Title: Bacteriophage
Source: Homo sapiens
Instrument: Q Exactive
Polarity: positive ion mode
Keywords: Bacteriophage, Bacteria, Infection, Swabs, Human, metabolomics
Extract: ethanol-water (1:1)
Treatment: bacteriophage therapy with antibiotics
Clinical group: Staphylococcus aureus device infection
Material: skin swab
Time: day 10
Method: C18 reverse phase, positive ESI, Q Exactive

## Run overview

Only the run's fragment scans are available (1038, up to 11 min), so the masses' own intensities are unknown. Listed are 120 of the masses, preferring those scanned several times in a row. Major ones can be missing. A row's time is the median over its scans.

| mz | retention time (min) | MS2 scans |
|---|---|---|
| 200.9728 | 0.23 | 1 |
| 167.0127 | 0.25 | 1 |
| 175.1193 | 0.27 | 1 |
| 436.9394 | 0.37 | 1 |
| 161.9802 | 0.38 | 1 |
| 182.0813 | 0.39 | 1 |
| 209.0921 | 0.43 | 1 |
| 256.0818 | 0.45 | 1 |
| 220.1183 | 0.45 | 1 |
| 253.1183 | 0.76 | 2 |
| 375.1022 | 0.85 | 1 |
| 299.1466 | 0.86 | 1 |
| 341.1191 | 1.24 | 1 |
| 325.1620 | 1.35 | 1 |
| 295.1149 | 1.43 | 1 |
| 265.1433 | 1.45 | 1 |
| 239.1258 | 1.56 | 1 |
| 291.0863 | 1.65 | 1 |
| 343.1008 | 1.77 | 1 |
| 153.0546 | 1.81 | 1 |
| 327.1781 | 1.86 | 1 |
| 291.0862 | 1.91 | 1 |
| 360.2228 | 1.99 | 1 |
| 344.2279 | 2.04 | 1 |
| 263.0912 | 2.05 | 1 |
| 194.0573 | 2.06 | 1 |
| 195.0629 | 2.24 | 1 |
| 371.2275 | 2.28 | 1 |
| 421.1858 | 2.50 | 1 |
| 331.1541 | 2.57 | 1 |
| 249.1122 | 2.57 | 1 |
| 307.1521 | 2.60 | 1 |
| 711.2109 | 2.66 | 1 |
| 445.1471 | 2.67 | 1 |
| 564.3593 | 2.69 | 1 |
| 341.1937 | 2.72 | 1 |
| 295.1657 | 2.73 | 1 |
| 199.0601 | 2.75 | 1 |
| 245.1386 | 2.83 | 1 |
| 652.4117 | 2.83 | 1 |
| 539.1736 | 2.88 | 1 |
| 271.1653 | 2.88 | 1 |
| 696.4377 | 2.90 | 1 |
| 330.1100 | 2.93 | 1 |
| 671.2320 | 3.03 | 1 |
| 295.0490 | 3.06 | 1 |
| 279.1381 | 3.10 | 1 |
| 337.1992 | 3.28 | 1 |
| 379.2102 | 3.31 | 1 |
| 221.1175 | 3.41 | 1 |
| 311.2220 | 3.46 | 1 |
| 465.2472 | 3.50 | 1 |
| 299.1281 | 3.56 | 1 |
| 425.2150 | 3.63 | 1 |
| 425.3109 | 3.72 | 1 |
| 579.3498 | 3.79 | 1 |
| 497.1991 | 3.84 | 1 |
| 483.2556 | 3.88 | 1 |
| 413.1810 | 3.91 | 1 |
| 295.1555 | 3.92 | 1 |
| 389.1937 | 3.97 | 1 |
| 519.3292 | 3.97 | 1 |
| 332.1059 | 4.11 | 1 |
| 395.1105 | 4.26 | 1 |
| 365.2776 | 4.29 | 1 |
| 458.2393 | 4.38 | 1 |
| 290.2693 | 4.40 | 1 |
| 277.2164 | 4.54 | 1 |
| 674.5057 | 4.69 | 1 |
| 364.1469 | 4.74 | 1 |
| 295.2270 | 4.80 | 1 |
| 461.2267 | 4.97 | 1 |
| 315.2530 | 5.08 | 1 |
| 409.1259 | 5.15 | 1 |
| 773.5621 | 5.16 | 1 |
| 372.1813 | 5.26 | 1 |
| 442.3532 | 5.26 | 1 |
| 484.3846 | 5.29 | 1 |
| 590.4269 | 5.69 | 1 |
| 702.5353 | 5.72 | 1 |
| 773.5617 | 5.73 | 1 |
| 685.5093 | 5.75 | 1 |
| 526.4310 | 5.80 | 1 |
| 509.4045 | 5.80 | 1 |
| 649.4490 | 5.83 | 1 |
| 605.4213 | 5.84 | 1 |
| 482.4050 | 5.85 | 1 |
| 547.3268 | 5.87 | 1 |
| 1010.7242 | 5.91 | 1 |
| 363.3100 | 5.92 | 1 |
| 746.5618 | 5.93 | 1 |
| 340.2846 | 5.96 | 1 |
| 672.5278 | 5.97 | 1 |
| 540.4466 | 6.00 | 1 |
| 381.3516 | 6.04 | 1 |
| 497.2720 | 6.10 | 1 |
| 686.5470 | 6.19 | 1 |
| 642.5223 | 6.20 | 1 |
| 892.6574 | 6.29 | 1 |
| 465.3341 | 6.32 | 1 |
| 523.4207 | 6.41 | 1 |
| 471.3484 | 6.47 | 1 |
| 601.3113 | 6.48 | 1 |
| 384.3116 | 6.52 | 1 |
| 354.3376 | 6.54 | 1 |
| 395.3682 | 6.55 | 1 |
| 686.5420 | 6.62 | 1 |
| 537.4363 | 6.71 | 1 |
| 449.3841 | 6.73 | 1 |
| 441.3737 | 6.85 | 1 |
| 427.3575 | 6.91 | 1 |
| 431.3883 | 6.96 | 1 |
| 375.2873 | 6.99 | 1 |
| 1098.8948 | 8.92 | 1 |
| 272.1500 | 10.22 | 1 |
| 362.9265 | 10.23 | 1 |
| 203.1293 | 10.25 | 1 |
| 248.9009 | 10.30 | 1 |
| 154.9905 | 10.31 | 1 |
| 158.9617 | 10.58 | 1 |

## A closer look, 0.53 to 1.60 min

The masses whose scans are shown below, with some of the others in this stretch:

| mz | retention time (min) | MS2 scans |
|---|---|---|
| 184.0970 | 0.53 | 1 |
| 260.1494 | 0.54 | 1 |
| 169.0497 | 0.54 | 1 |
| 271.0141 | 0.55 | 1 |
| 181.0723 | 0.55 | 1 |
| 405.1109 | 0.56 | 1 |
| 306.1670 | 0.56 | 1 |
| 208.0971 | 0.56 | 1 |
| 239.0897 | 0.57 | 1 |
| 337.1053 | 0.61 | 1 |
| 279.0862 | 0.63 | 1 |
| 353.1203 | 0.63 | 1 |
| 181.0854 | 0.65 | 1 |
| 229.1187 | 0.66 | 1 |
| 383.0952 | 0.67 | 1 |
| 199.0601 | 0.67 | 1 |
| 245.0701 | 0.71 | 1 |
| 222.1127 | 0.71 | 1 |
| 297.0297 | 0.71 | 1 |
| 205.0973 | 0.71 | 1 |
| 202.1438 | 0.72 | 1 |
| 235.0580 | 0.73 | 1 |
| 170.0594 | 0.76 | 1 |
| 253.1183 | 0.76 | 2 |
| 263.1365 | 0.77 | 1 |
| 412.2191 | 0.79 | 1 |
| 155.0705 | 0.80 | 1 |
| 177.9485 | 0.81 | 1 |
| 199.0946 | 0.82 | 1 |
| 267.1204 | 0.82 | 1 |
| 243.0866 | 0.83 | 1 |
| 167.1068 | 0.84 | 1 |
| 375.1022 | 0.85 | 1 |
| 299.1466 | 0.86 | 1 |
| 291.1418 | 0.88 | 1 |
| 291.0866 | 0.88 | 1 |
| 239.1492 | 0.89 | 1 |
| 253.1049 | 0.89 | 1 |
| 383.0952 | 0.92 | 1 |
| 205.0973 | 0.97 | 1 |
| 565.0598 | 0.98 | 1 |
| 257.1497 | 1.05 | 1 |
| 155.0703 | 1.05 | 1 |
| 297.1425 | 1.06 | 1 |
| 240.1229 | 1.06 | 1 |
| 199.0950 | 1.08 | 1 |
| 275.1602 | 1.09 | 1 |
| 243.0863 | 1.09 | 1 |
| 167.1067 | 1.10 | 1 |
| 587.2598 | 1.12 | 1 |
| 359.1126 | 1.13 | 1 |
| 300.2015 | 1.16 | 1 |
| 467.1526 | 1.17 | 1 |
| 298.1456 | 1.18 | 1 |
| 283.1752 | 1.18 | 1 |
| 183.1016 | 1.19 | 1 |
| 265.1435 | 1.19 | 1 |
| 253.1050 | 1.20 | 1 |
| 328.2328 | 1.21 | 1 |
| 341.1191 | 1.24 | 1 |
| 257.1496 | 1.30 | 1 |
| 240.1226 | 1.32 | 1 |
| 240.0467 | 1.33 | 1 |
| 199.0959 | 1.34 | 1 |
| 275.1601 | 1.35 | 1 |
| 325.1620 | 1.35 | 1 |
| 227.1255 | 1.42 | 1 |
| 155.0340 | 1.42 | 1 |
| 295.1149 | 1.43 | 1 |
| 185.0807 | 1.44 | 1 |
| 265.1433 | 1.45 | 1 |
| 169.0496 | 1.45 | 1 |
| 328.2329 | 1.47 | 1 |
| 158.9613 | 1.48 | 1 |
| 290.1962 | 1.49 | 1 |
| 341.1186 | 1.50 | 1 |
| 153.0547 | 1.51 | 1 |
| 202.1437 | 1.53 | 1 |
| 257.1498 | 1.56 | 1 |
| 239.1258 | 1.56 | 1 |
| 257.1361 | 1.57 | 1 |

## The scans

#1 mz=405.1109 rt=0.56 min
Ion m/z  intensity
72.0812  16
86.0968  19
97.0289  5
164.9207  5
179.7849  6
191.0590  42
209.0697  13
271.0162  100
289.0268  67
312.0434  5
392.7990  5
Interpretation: Low-mass fragments fit 86.0968 C5H12N+, 72.0812 C4H10N+.

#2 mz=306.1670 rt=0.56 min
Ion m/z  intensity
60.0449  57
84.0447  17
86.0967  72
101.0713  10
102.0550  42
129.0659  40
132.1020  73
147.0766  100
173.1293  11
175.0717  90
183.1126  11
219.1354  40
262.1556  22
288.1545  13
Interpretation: C12H24N3O6+; most likely C12H23N3O6 as [M+H]+. No structure assigned. Likely class: Polypeptides.
Annotated peaks:
  m/z 60.0449 C2H6NO+
  m/z 84.0447 C4H6NO+
  m/z 86.0967 C5H12N+
  m/z 101.0713 C4H9N2O+
  m/z 102.0550 C4H8NO2+
  m/z 129.0659 C5H9N2O2+
  m/z 132.1020 C6H14NO2+
  m/z 147.0766 C5H11N2O3+
  m/z 173.1293 C8H17N2O2+
  m/z 175.0717 C6H11N2O4+
  m/z 183.1126 C9H15N2O2+
Candidates for C12H23N3O6 [M+H]+, with the chance of each:
  Ser-Ser-Leu, CC(C)CC(NC(=O)C(CO)NC(=O)C(N)CO)C(=O)O (0.49)
  Ser-Ser-Ile, CCC(C)C(NC(=O)C(CO)NC(=O)C(N)CO)C(=O)O (0.10)
  not listed (0.41)

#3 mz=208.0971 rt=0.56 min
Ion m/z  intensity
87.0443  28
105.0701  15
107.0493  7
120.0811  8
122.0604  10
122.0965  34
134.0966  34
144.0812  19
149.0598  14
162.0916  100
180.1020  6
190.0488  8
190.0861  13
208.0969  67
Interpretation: C11H14NO3+; most likely C11H13NO3 as [M+H]+. No structure assigned. Likely class: Carboxylic acids and derivatives.
Annotated peaks:
  m/z 87.0443 C4H7O2+
  m/z 105.0701 C8H9+
  m/z 107.0493 C7H7O+
  m/z 120.0811 C8H10N+ loss of C3H4O3
  m/z 122.0604 C7H8NO+ loss of C4H6O2
  m/z 122.0965 C8H12N+ loss of C3H2O3
  m/z 134.0966 C9H12N+ loss of C2H2O3
  m/z 144.0812 C10H10N+ loss of CH2O2 + H2O
  m/z 149.0598 C9H9O2+ loss of C2H5NO
  m/z 162.0916 C10H12NO+ loss of CH2O2
  m/z 180.1020 C10H14NO2+ loss of CO
  m/z 190.0861 C11H12NO2+ loss of H2O
  m/z 208.0969 C11H14NO3+ (precursor)

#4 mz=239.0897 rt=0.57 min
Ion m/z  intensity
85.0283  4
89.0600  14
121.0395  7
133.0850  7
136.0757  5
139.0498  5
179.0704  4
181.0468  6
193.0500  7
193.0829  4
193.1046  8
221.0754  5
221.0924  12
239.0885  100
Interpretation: Composition C10H16NaO5+; not identified further. A better scan would help confirm this.

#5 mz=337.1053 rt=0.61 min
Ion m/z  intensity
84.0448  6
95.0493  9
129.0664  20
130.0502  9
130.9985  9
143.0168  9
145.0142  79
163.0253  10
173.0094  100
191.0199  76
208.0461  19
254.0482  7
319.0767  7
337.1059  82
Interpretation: Low-mass fragments fit 130.0502 C5H8NO3+, 129.0664 C5H9N2O2+, 95.0493 C6H7O+, 84.0448 C4H6NO+.

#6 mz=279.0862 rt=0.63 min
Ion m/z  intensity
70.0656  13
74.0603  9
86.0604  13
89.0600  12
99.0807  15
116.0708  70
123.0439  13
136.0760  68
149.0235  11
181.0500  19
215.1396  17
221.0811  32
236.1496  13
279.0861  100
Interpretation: Low-mass fragments fit 136.0760 C8H10NO+, 123.0439 C7H7O2+, 116.0708 C5H10NO2+, 99.0807 C6H11O+, 89.0600 C4H9O2+, 86.0604 C4H8NO+, 74.0603 C3H8NO+, 70.0656 C4H8N+.

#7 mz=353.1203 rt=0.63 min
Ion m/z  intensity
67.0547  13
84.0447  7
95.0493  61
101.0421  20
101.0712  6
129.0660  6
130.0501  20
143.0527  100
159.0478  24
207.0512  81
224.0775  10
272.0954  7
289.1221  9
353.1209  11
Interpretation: C13H25N2O5S2+; most likely C13H24N2O5S2 as [M+H]+. No structure assigned. Likely class: Carboxylic acids and derivatives.
Annotated peaks:
  m/z 67.0547 C5H7+
  m/z 84.0447 C4H6NO+
  m/z 95.0493 C6H7O+
  m/z 101.0421 C5H9S+
  m/z 101.0712 C4H9N2O+
  m/z 129.0660 C5H9N2O2+
  m/z 130.0501 C5H8NO3+
  m/z 143.0527 C7H11OS+
  m/z 159.0478 C7H11O2S+
  m/z 207.0512 C8H15O2S2+
  m/z 224.0775 C8H18NO2S2+
  m/z 272.0954 C12H18NO4S+
  m/z 289.1221 C12H21N2O4S+ loss of CH4OS
  m/z 353.1209 C13H25N2O5S2+ (precursor)

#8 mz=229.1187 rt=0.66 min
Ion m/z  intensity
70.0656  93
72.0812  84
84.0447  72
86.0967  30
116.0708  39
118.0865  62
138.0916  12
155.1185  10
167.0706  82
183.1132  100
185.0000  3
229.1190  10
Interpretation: C10H17N2O4+; most likely C10H16N2O4 as [M+H]+. No structure assigned. Likely class: Carboxylic acids and derivatives.
Annotated peaks:
  m/z 70.0656 C4H8N+
  m/z 72.0812 C4H10N+
  m/z 84.0447 C4H6NO+
  m/z 86.0967 C5H12N+
  m/z 116.0708 C5H10NO2+
  m/z 118.0865 C5H12NO2+
  m/z 138.0916 C8H12NO+ loss of C2H5NO3
  m/z 155.1185 C8H15N2O+ loss of C2H2O3
  m/z 167.0706 C9H11O3+ loss of CH6N2O
  m/z 183.1132 C9H15N2O2+ loss of CH2O2
  m/z 229.1190 C10H17N2O4+ (precursor)

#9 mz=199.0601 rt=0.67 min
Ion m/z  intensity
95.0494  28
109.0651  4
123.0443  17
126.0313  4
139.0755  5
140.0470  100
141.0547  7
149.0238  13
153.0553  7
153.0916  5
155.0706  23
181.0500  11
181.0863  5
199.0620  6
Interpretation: [M+H]+ of C9H10O5, probably Syringic acid, COc1cc(C(=O)O)cc(OC)c1O. Likely class: Benzene and substituted derivatives.
Annotated peaks:
  m/z 95.0494 C6H7O+
  m/z 123.0443 C7H7O2+ loss of C2H4O3
  m/z 140.0470 C7H8O3+•
  m/z 141.0547 C7H9O3+ loss of C2H2O2
  m/z 149.0238 C8H5O3+
  m/z 153.0553 C8H9O3+ loss of CH2O2
  m/z 155.0706 C8H11O3+ loss of CO2
  m/z 181.0500 C9H9O4+ loss of H2O
  m/z 199.0620 C9H11O5+ (precursor)
Candidates for C9H10O5 [M+H]+, with the chance of each:
  Syringic acid, COc1cc(C(=O)O)cc(OC)c1O (0.79)
  not listed (0.21)

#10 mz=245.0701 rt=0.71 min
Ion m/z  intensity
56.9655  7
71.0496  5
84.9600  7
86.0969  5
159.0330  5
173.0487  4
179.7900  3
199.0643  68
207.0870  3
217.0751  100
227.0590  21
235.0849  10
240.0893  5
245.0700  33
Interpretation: Likely metal adduct ion.

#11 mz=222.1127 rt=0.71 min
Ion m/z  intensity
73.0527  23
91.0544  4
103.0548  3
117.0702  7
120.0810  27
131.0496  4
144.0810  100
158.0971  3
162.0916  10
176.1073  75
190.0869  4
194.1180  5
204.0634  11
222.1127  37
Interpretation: Composition C12H16NO3+; not identified further. Likely class: Carboxylic acids and derivatives.
Annotated peaks:
  m/z 91.0544 C7H7+
  m/z 117.0702 C9H9+
  m/z 120.0810 C8H10N+
  m/z 131.0496 C9H7O+ loss of C3H9NO2
  m/z 144.0810 C10H10N+ loss of C2H6O3
  m/z 162.0916 C10H12NO+ loss of C2H4O2
  m/z 176.1073 C11H14NO+ loss of CH2O2
  m/z 194.1180 C11H16NO2+ loss of CO
  m/z 222.1127 C12H16NO3+ (precursor)
Candidates for C12H17NO4 [M+H-H2O]+, with the chance of each:
  CC(NC(Cc1ccccc1)C(=O)O)C(O)O (0.18)
  not listed (0.82)

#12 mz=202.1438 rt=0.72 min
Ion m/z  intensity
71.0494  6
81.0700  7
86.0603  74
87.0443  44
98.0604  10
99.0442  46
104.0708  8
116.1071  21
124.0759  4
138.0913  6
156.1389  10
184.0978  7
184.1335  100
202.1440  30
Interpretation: C10H20NO3+; most likely C10H19NO3 as [M+H]+. No structure assigned.
Annotated peaks:
  m/z 71.0494 C4H7O+
  m/z 81.0700 C6H9+
  m/z 86.0603 C4H8NO+
  m/z 87.0443 C4H7O2+
  m/z 98.0604 C5H8NO+
  m/z 99.0442 C5H7O2+
  m/z 104.0708 C4H10NO2+ loss of C6H10O
  m/z 116.1071 C6H14NO+ loss of C4H6O2
  m/z 124.0759 C7H10NO+
  m/z 138.0913 C8H12NO+
  m/z 156.1389 C9H18NO+ loss of CH2O2
  m/z 184.1335 C10H18NO2+ loss of H2O
  m/z 202.1440 C10H20NO3+ (precursor)

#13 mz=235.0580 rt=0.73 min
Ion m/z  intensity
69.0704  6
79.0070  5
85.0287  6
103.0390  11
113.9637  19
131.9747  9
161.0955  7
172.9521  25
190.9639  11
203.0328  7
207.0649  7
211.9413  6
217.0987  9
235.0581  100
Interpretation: Ion formula probably C10H12NaO5+. This ion alone may not settle the call.

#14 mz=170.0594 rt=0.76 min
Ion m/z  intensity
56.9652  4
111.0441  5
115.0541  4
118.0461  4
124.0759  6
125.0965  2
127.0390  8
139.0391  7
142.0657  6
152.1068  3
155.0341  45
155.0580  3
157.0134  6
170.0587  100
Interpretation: Mass differences fit CO to 142.0657. Low-mass fragments fit 155.0341 C7H7O4+, 142.0657 C10H8N+, 139.0391 C7H7O3+, 115.0541 C9H7+.

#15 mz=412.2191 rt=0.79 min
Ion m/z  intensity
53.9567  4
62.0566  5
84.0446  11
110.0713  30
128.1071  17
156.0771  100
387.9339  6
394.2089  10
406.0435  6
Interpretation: C18H30N5O6+; most likely C18H29N5O6 as [M+H]+. No structure assigned. Likely class: Carboxylic acids and derivatives.
Annotated peaks:
  m/z 84.0446 C4H6NO+
  m/z 110.0713 C5H8N3+
  m/z 128.1071 C7H14NO+
  m/z 156.0771 C6H10N3O2+
  m/z 394.2089 C18H28N5O5+ loss of H2O
Candidates for C18H29N5O6 [M+H]+, with the chance of each:
  CCCCC(O)CC(=O)NC(CCC(N)=O)C(=O)NC(Cc1cnc[nH]1)C(=O)O (in silico) (0.20)
  not listed (0.80)

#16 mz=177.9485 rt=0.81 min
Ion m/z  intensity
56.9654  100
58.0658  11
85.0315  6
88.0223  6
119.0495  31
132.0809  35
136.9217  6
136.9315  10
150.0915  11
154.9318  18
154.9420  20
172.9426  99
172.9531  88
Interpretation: Likely inorganic or metal-containing ion.

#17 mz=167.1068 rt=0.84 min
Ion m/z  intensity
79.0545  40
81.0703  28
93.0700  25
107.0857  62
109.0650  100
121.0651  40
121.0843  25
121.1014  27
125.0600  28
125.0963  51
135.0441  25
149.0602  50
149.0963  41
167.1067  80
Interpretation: Composition C10H15O2+; not identified further.
Annotated peaks:
  m/z 79.0545 C6H7+ loss of C4H8O2
  m/z 81.0703 C6H9+ loss of C4H6O2
  m/z 93.0700 C7H9+ loss of C3H6O2
  m/z 107.0857 C8H11+ loss of C2H4O2
  m/z 109.0650 C7H9O+ loss of C3H6O
  m/z 121.0651 C8H9O+ loss of C2H6O
  m/z 121.1014 C9H13+ loss of CH2O2
  m/z 125.0600 C7H9O2+ loss of C3H6
  m/z 125.0963 C8H13O+ loss of C2H2O
  m/z 149.0963 C10H13O+ loss of H2O
  m/z 167.1067 C10H15O2+ (precursor)

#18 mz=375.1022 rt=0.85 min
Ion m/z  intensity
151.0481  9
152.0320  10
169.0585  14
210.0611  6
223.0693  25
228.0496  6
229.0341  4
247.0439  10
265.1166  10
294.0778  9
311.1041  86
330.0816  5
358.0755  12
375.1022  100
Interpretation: C13H24N2NaO5S2+; most likely C13H24N2O5S2 as [M+Na]+. No structure assigned. Likely class: Carboxylic acids and derivatives.
Annotated peaks:
  m/z 151.0481 C5H8N2NaO2+
  m/z 152.0320 C5H7NNaO3+
  m/z 169.0585 C5H10N2NaO3+
  m/z 223.0693 C8H12N2NaO4+
  m/z 228.0496 C8H15NNaOS2+
  m/z 247.0439 C8H16NaO3S2+
  m/z 265.1166 C11H18N2NaO4+
  m/z 311.1041 C12H20N2NaO4S+ loss of CH4OS
  m/z 330.0816 C12H21NNaO4S2+ loss of CH3NO
  m/z 358.0755 C13H21NNaO5S2+ loss of NH3
  m/z 375.1022 C13H24N2NaO5S2+ (precursor)

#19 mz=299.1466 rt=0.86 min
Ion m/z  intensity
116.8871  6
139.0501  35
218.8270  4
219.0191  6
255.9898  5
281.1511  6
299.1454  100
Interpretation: Ion formula probably C13H24NaO6+. A better scan would help confirm this.

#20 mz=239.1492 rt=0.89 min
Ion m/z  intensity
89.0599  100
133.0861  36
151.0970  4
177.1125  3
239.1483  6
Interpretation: [M+H]+ of C10H22O6, probably pentaethylene glycol, OCCOCCOCCOCCOCCO. Likely class: Organooxygen compounds.
Annotated peaks:
  m/z 89.0599 C4H9O2+ from *CCOCCO
  m/z 133.0861 C6H13O3+ from *CCOCCOCCO
  m/z 239.1483 C10H23O6+ (precursor)
Candidates for C10H22O6 [M+H]+, with the chance of each:
  pentaethylene glycol, OCCOCCOCCOCCOCCO (0.90)
  not listed (0.10)

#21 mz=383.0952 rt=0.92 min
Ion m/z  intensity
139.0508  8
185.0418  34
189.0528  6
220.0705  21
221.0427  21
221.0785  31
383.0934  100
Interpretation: C15H20NaO10+; most likely C15H20O10 as [M+Na]+. No structure assigned.
Annotated peaks:
  m/z 185.0418 C6H10NaO5+
  m/z 189.0528 C9H10NaO3+
  m/z 220.0705 C10H13NaO4+•
  m/z 221.0427 C9H10NaO5+
  m/z 221.0785 C10H14NaO4+
  m/z 383.0934 C15H20NaO10+ (precursor)
Candidates for C15H20O10 [M+Na]+, with the chance of each:
  Benzoic acid + 1O, 2MeO, O-Hex, COc1cc(C(=O)OC2OC(CO)C(O)C(O)C2O)cc(OC)c1O (0.11)
  Glucosyringic acid, COc1cc(C(=O)O)cc(OC)c1OC1OC(CO)C(O)C(O)C1O (0.09)
  COc1cc(C(=O)OC2OC(CO)C(O)C(O)C2O)cc(O)c1OC (0.03)
  not listed (0.77)

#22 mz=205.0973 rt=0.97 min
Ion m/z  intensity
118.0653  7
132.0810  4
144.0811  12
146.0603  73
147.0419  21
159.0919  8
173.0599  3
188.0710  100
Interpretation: Level 2: Tryptophan | C11H12N2O2 | [M+H]+ | NC(Cc1c[nH]c2ccccc12)C(=O)O Alternative with the same formula: O=C(O)CNCc1c[nH]c2ccccc12. Belongs to Indoles and derivatives.
Annotated peaks:
  m/z 118.0653 C8H8N+ loss of C3H5NO2
  m/z 132.0810 C9H10N+ loss of C2H3NO2
  m/z 144.0811 C10H10N+ loss of CH3NO2
  m/z 146.0603 C9H8NO+ loss of C2H5NO
  m/z 159.0919 C10H11N2+ loss of CH2O2
  m/z 188.0710 C11H10NO2+ loss of NH3

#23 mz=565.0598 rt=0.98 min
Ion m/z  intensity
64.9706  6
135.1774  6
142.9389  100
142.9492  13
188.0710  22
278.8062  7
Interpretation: Likely inorganic or metal-containing ion.

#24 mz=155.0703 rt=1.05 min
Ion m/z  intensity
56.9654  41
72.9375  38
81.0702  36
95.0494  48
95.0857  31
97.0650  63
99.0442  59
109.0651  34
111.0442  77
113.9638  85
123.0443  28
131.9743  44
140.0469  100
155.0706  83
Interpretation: C8H11O3+; most likely C8H10O3 as [M+H]+. No structure assigned. Likely class: Phenols.
Annotated peaks:
  m/z 81.0702 C6H9+ loss of C2H2O3
  m/z 95.0494 C6H7O+ loss of C2H4O2
  m/z 97.0650 C6H9O+ loss of C2H2O2
  m/z 99.0442 C5H7O2+ loss of C3H4O
  m/z 109.0651 C7H9O+ loss of CH2O2
  m/z 111.0442 C6H7O2+ loss of C2H4O
  m/z 123.0443 C7H7O2+ loss of CH4O
  m/z 140.0469 C7H8O3+•
  m/z 155.0706 C8H11O3+ (precursor)
Candidates for C8H10O3 [M+H]+, with the chance of each:
  Syringol, COc1cccc(OC)c1O (0.42)
  2,5-Dimethoxyphenol, COc1ccc(OC)c(O)c1 (0.06)
  2,4-Dimethoxyphenol, COc1ccc(O)c(OC)c1 (0.04)
  not listed (0.48)

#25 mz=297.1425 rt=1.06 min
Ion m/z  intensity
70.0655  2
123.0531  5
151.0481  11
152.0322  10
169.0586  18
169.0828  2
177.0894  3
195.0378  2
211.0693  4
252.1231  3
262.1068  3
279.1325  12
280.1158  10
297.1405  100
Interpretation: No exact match. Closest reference: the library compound, CCCC(=O)NC(CCC(N)=O)C(=O)O ([M+Na]+ 239.1002), shifted by +58.0419 (+C3H6O). Formula C12H22N2O5, [M+Na]+. Treat the relationship as a lead only.
Annotated peaks:
  m/z 123.0531 C4H8N2NaO+
  m/z 151.0481 C5H8N2NaO2+
  m/z 152.0322 C5H7NNaO3+
  m/z 169.0586 C5H10N2NaO3+
  m/z 279.1325 C12H20N2NaO4+ loss of H2O
  m/z 280.1158 C12H19NNaO5+ loss of NH3
  m/z 297.1405 C12H22N2NaO5+ (precursor)

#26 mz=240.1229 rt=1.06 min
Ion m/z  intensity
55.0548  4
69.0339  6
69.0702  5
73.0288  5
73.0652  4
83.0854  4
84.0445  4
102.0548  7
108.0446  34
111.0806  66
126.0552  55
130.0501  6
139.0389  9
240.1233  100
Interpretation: Ion formula probably C12H18NO4+. Likely class: Carboxylic acids and derivatives.
Annotated peaks:
  m/z 55.0548 C4H7+
  m/z 69.0339 C4H5O+
  m/z 69.0702 C5H9+
  m/z 73.0288 C3H5O2+
  m/z 73.0652 C4H9O+
  m/z 83.0854 C6H11+
  m/z 84.0445 C4H6NO+
  m/z 102.0548 C4H8NO2+
  m/z 108.0446 C6H6NO+
  m/z 111.0806 C7H11O+
  m/z 126.0552 C6H8NO2+
  m/z 130.0501 C5H8NO3+
  m/z 139.0389 C7H7O3+
  m/z 240.1233 C12H18NO4+ (precursor)

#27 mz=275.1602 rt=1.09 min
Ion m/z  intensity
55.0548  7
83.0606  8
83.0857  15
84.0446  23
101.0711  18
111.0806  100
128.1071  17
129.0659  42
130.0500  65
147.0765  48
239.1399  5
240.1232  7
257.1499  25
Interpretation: Comes out with scan 25, and the two masses fit one molecule, C12H22N2O5, as [M+Na]+ there and [M+H]+ here. The ion is then C12H23N2O5+.
Annotated peaks:
  m/z 55.0548 C4H7+
  m/z 83.0606 C4H7N2+
  m/z 83.0857 C6H11+
  m/z 84.0446 C4H6NO+
  m/z 101.0711 C4H9N2O+
  m/z 111.0806 C7H11O+
  m/z 128.1071 C7H14NO+
  m/z 129.0659 C5H9N2O2+
  m/z 130.0500 C5H8NO3+
  m/z 147.0765 C5H11N2O3+
  m/z 239.1399 C12H19N2O3+ loss of 2 H2O
  m/z 240.1232 C12H18NO4+ loss of H2O + NH3
  m/z 257.1499 C12H21N2O4+ loss of H2O

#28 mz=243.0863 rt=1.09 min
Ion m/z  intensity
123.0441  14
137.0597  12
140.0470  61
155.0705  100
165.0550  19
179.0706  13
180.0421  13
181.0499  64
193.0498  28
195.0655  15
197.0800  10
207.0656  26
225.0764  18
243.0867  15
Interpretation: C11H15O6+; most likely C11H14O6 as [M+H]+. No structure assigned. Likely class: Organooxygen compounds.
Annotated peaks:
  m/z 123.0441 C7H7O2+
  m/z 137.0597 C8H9O2+
  m/z 140.0470 C7H8O3+•
  m/z 155.0705 C8H11O3+ loss of C3H4O3
  m/z 165.0550 C9H9O3+ loss of C2H6O3
  m/z 179.0706 C10H11O3+ loss of CH2O2 + H2O
  m/z 180.0421 C9H8O4+•
  m/z 181.0499 C9H9O4+ loss of C2H6O2
  m/z 193.0498 C10H9O4+
  m/z 195.0655 C10H11O4+ loss of CH4O2
  m/z 207.0656 C11H11O4+ loss of 2 H2O
  m/z 225.0764 C11H13O5+ loss of H2O
  m/z 243.0867 C11H15O6+ (precursor)
Candidates for C11H14O6 [M+H]+, with the chance of each:
  2,3-dihydroxy-1-(4-hydroxy-3,5-dimethoxyphenyl)propan-1-one, COc1cc(C(=O)C(O)CO)cc(OC)c1O (0.48)
  methyl 2-hydroxy-2-(4-hydroxy-3,5-dimethoxyphenyl)acetate, COC(=O)C(O)c1cc(OC)c(O)c(OC)c1 (0.04)
  not listed (0.48)

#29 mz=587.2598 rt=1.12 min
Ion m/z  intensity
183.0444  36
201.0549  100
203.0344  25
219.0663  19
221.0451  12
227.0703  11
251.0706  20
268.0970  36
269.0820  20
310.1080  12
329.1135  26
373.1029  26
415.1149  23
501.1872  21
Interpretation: Formula candidates: C30H39N2O10+, score 0.21.

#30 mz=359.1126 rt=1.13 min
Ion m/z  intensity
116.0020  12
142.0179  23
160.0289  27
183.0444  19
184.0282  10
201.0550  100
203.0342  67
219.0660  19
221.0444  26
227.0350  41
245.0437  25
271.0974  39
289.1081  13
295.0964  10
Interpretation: Composition C19H19O7+; not identified further.
Annotated peaks:
  m/z 183.0444 C12H7O2+
  m/z 201.0550 C12H9O3+
  m/z 203.0342 C11H7O4+
  m/z 219.0660 C12H11O4+
  m/z 221.0444 C11H9O5+
  m/z 227.0350 C13H7O4+
  m/z 271.0974 C16H15O4+ loss of C3H4O3
  m/z 289.1081 C16H17O5+ loss of C3H2O2
  m/z 295.0964 C18H15O4+ loss of CH2O2 + H2O

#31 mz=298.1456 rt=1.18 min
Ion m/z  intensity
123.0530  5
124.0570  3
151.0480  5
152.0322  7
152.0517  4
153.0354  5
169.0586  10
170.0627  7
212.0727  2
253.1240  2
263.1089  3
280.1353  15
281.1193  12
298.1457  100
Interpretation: Ion formula probably C12H22N2NaO5+. The selected precursor is its M+1 isotope peak.

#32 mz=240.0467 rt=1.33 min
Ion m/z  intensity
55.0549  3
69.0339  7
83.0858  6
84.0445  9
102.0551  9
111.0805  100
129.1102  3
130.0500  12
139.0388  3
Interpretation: Low-mass fragments fit 130.0500 C5H8NO3+, 102.0551 C4H8NO2+, 84.0445 C4H6NO+, 69.0339 C4H5O+.

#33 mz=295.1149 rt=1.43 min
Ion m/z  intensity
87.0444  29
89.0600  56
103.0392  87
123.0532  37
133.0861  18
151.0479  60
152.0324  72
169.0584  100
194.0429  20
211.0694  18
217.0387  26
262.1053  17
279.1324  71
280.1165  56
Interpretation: Low-mass fragments fit 133.0861 C6H13O3+, 103.0392 C4H7O3+, 89.0600 C4H9O2+, 87.0444 C4H7O2+.

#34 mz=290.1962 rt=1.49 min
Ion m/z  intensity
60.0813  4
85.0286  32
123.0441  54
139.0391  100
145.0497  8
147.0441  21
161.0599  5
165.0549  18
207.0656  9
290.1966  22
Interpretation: Ion formula probably C14H28NO5+. The call may need more than this one scan.
Annotated peaks:
  m/z 85.0286 C4H5O2+
  m/z 123.0441 C7H7O2+
  m/z 139.0391 C7H7O3+
  m/z 145.0497 C6H9O4+
  m/z 147.0441 C9H7O2+
  m/z 290.1966 C14H28NO5+ (precursor)

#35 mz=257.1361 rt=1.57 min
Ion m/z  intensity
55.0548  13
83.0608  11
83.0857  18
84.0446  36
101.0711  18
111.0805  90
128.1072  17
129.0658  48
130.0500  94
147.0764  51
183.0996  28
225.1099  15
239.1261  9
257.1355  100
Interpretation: Composition C11H22NaO5+; not identified further. A better scan would help confirm this. Some main peaks are unassigned, so the spectrum may be mixed.

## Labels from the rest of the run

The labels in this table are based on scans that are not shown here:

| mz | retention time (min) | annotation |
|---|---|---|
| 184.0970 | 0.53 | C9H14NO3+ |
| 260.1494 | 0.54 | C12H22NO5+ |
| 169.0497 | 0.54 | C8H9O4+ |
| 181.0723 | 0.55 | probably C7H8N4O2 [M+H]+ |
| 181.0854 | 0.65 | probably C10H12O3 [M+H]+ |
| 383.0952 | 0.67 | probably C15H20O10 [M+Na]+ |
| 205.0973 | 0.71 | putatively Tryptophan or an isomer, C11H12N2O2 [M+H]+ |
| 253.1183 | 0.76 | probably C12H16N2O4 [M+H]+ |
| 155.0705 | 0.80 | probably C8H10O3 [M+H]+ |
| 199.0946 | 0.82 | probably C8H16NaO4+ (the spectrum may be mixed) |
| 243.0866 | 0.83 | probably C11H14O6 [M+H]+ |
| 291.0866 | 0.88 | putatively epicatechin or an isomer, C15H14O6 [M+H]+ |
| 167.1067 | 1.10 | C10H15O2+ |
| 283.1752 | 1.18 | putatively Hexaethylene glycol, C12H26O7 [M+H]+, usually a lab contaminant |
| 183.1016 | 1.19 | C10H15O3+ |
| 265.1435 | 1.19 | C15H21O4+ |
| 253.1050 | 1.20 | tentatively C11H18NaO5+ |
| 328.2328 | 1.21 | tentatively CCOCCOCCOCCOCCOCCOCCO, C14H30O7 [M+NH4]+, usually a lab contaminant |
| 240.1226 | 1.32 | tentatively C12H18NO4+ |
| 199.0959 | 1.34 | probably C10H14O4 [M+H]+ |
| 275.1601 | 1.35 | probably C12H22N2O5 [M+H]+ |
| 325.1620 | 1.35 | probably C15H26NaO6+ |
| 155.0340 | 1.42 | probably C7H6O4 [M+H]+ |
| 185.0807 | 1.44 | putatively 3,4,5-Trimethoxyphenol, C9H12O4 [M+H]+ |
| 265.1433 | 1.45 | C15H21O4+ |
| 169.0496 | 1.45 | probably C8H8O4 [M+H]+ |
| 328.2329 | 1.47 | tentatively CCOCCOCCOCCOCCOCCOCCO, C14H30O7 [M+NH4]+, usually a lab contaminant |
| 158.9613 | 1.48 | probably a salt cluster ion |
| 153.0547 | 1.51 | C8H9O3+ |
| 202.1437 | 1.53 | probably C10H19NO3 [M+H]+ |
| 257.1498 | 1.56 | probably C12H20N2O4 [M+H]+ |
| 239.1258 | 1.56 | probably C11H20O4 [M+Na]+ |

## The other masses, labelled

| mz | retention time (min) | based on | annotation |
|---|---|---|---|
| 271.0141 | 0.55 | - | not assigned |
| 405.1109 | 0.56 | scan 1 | not assigned |
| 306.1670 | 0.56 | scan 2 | probably C12H23N3O6 [M+H]+ |
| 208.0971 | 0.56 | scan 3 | probably C11H13NO3 [M+H]+ |
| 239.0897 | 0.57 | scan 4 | probably C10H16NaO5+ |
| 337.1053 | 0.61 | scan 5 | not assigned |
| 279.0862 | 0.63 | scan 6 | not assigned |
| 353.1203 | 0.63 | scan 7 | probably C13H24N2O5S2 [M+H]+ |
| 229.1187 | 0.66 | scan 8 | probably C10H16N2O4 [M+H]+ |
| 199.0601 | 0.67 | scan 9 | likely Syringic acid, C9H10O5 [M+H]+ |
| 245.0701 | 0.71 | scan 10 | probably a metal adduct ion |
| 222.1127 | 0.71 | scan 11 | C12H16NO3+ |
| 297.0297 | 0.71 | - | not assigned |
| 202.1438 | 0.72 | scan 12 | probably C10H19NO3 [M+H]+ |
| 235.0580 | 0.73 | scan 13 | tentatively C10H12NaO5+ |
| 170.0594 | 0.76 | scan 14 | not assigned |
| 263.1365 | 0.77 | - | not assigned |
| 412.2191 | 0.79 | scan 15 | probably C18H29N5O6 [M+H]+ |
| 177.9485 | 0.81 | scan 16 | probably an inorganic or metal-containing ion |
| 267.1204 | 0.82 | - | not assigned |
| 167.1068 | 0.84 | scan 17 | C10H15O2+ |
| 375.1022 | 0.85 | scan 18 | probably C13H24N2O5S2 [M+Na]+ |
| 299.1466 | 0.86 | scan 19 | tentatively C13H24NaO6+ |
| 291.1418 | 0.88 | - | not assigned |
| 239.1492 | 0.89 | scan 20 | likely pentaethylene glycol, C10H22O6 [M+H]+, usually a lab contaminant |
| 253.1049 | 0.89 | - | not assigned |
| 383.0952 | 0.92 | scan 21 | probably C15H20O10 [M+Na]+ |
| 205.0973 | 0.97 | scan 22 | putatively Tryptophan or an isomer, C11H12N2O2 [M+H]+ |
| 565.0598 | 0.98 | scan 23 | probably an inorganic or metal-containing ion |
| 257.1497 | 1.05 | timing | probably [M+H-H2O]+ of the molecule that gives 275.1602 (C12H22N2O5) |
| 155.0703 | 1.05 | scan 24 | probably C8H10O3 [M+H]+ |
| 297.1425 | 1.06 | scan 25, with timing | probably [M+Na]+ of the molecule that gives 275.1602 (C12H22N2O5) |
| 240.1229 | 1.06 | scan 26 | tentatively C12H18NO4+ |
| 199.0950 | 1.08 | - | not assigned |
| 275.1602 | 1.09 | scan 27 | probably C12H22N2O5 [M+H]+ |
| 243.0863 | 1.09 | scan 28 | probably C11H14O6 [M+H]+ |
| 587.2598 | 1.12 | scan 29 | not assigned |
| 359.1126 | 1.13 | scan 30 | C19H19O7+ |
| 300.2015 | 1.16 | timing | probably [M+NH4]+ of the molecule that gives 283.1752 (putatively Hexaethylene glycol), usually a lab contaminant |
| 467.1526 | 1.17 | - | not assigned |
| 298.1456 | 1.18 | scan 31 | perhaps an isotope peak of C12H22N2NaO5+ |
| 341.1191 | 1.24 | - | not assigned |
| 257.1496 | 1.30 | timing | probably [M+H-H2O]+ of the molecule that gives 275.1601 (C12H22N2O5) |
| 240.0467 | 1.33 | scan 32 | not assigned |
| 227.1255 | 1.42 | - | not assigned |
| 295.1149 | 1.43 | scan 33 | not assigned |
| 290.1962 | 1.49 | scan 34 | tentatively C14H28NO5+ |
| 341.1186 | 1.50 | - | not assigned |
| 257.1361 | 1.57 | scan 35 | probably C11H22NaO5+ (the spectrum may be mixed) |

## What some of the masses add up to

- At 1.09 min, 3 masses probably come from one molecule, C12H22N2O5: 275.1602 [M+H]+, 297.1425 [M+Na]+ and 257.1497 [M+H-H2O]+.
- At 1.18 min, 2 masses probably come from one molecule, putatively Hexaethylene glycol (C12H26O7), usually a lab contaminant: 283.1752 [M+H]+ and 300.2015 [M+NH4]+.
- At 1.35 min, 2 masses probably come from one molecule, C12H22N2O5: 275.1601 [M+H]+ and 257.1496 [M+H-H2O]+.